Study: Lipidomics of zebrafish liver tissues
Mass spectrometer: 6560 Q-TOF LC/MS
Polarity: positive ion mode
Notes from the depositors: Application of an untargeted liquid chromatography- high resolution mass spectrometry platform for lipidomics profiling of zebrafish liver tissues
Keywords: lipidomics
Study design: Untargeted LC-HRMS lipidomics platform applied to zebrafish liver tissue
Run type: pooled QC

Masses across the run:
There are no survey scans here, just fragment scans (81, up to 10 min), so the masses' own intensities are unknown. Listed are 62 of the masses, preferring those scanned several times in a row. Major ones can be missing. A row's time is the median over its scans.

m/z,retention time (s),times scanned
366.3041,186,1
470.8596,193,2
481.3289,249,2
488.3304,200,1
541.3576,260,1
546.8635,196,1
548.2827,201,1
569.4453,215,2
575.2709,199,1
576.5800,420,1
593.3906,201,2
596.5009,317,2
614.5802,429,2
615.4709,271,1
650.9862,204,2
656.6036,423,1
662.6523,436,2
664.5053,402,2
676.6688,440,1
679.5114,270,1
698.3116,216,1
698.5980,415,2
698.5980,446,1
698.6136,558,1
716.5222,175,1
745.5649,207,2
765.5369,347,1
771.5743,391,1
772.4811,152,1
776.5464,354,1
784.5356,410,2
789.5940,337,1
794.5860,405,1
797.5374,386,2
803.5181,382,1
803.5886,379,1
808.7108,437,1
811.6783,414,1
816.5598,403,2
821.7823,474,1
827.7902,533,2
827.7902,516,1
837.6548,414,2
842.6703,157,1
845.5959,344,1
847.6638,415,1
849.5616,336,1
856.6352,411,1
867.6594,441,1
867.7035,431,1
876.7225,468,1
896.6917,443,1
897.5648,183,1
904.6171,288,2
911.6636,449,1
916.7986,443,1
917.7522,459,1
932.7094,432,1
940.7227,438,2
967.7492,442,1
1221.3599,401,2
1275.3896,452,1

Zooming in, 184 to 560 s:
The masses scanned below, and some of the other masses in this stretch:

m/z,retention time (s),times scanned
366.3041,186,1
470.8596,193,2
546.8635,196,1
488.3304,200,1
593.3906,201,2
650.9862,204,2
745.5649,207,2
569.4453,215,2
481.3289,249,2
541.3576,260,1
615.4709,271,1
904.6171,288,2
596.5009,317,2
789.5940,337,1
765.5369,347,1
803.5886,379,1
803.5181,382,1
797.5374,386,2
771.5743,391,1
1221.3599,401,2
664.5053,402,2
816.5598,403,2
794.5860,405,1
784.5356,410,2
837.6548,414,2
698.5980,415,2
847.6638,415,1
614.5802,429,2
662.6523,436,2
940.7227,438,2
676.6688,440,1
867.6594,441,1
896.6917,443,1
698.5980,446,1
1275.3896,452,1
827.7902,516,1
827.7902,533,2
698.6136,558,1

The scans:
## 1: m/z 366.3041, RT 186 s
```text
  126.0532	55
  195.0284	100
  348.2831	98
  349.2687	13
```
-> Ion formula probably C22H40NO3+.

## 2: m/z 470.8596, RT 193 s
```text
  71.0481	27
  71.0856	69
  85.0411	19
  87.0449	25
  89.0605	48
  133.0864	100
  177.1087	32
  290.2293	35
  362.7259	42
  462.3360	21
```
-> By mass alone: 133.0864 C6H13O3+, 89.0605 C4H9O2+, 87.0449 C4H7O2+, 71.0856 C5H11+. Possible markers: 133.0864 (polyethylene glycol unit), 89.0605 (polyethylene glycol unit). No formula scored well. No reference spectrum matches.

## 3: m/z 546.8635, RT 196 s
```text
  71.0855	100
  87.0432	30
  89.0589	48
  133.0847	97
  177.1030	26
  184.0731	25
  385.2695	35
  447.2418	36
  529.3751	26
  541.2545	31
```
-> By mass alone: 89.0589 C4H9O2+, 87.0432 C4H7O2+, 71.0855 C5H11+. Possible markers: 89.0589 (polyethylene glycol unit). No formula scored well. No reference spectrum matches.

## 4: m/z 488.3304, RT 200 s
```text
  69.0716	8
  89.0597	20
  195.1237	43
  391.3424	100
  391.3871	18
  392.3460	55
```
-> [M+NH4]+ of C22H46O8S; a weak lead is CCCCCCCCCCCCCCOCCOCCOCCOCCOS(=O)(=O)O or something close to it.
Annotated peaks:
  391.3424: C22H47O5+ loss of H3NO3S
  195.1237: C8H19O5+
  89.0597: C4H9O2+

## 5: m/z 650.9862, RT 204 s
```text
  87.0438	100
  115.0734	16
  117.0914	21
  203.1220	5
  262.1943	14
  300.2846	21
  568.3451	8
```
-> By mass alone: 117.0914 C6H13O2+, 87.0438 C4H7O2+. No formula scored well. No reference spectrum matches.

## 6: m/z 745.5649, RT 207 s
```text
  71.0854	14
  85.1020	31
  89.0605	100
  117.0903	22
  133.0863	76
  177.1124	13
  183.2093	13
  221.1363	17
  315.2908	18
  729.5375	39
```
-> By mass alone: 133.0863 C6H13O3+, 89.0605 C4H9O2+, 85.1020 C6H13+, 71.0854 C5H11+. Possible markers: 133.0863 (polyethylene glycol unit), 89.0605 (polyethylene glycol unit). No formula scored well. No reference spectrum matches.

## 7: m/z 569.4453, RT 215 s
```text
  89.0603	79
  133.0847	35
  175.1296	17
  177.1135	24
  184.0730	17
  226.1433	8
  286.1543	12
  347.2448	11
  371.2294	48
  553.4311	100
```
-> Ion formula probably C33H61O7+.

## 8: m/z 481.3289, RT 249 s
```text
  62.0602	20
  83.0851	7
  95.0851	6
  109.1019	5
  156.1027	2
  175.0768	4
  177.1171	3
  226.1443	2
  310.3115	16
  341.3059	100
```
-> [M+H]+ of C24H49O7P; a weak lead is CCCCCCCCCCCCCCCCCC(=O)OCC(O)COP(=O)(O)OCCC or something close to it.
Annotated peaks:
  341.3059: C21H41O3+
  109.1019: C8H13+
  95.0851: C7H11+
  83.0851: C6H11+

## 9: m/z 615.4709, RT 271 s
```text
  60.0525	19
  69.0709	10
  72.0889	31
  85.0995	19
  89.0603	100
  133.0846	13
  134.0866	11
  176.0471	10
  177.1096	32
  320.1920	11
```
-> By mass alone: 89.0603 C4H9O2+, 69.0709 C5H9+. Possible markers: 89.0603 (polyethylene glycol unit). No formula scored well. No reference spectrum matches.

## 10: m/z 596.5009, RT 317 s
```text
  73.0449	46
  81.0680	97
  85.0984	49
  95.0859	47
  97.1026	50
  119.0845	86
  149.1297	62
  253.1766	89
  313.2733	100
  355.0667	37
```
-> By mass alone: 95.0859 C7H11+. No formula scored well. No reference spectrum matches.

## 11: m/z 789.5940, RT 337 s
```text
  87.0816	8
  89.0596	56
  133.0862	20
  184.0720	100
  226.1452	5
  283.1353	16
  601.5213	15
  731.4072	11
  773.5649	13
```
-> By mass alone: 133.0862 C6H13O3+, 89.0596 C4H9O2+. Possible markers: 133.0862 (polyethylene glycol unit), 89.0596 (polyethylene glycol unit). No formula scored well. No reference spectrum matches.

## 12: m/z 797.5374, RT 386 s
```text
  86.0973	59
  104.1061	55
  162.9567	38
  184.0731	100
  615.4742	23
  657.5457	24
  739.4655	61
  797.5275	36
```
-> By mass alone: 104.1061 C5H14NO+, 86.0973 C5H12N+. Possible markers: 104.1061 (choline). No formula scored well. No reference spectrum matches.

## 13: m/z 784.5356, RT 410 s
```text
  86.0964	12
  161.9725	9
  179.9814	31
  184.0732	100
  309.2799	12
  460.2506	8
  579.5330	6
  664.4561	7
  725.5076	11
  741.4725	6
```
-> A weak lead: PC 38:8, C46H76NO8P, [M+H-H2O]+.
Annotated peaks:
  309.2799: C20H37O2+
  184.0732: C5H15NO4P+
  86.0964: C5H12N+

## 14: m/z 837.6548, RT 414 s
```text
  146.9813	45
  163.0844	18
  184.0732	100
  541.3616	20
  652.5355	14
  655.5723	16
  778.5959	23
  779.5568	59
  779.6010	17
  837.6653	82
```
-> Likely the lipid PC O-40:6 (C48H86NO7P, [M+NH4]+).
Annotated peaks:
  779.6010: C45H84N2O6P+ loss of C3H6O
  778.5959: C45H83N2O6P+•
  541.3616: C30H54O6P+
  184.0732: C5H15NO4P+

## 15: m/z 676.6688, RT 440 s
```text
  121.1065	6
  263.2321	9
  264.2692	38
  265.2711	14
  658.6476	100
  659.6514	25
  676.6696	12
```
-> Ion formula probably C44H86NO3+. Class: Sphingolipids.
Annotated peaks:
  658.6476: C44H84NO2+ loss of H2O
  264.2692: C18H34N+

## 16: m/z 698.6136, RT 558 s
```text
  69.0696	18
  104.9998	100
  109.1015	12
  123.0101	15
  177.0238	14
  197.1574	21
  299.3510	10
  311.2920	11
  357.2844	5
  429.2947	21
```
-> By mass alone: 109.1015 C8H13+, 69.0696 C5H9+. No formula scored well. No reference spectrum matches.

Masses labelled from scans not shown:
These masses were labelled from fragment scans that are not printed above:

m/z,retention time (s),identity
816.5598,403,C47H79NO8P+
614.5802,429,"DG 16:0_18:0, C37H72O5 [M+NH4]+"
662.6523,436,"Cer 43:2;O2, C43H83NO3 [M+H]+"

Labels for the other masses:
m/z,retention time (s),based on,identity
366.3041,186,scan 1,tentatively C22H40NO3+
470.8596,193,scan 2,unknown
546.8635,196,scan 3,unknown
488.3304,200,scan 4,"tentatively CCCCCCCCCCCCCCOCCOCCOCCOCCOS(=O)(=O)O or an isomer, C22H46O8S [M+NH4]+, usually a lab contaminant"
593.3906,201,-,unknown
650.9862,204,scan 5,unknown
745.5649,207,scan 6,unknown
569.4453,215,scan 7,tentatively C33H61O7+
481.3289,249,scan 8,"tentatively CCCCCCCCCCCCCCCCCC(=O)OCC(O)COP(=O)(O)OCCC or an isomer, C24H49O7P [M+H]+"
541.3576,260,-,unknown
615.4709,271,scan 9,unknown
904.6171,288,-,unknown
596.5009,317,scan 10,unknown
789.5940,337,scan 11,unknown
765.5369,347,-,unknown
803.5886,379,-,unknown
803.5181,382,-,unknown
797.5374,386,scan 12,unknown
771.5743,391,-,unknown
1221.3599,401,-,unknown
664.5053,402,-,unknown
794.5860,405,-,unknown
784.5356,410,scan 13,"tentatively PC 38:8, C46H76NO8P [M+H-H2O]+"
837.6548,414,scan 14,"likely PC O-40:6, C48H86NO7P [M+NH4]+"
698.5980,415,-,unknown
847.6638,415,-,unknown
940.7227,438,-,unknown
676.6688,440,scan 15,tentatively C44H86NO3+
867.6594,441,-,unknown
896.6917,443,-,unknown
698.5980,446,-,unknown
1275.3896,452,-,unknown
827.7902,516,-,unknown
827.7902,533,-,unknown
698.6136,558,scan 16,unknown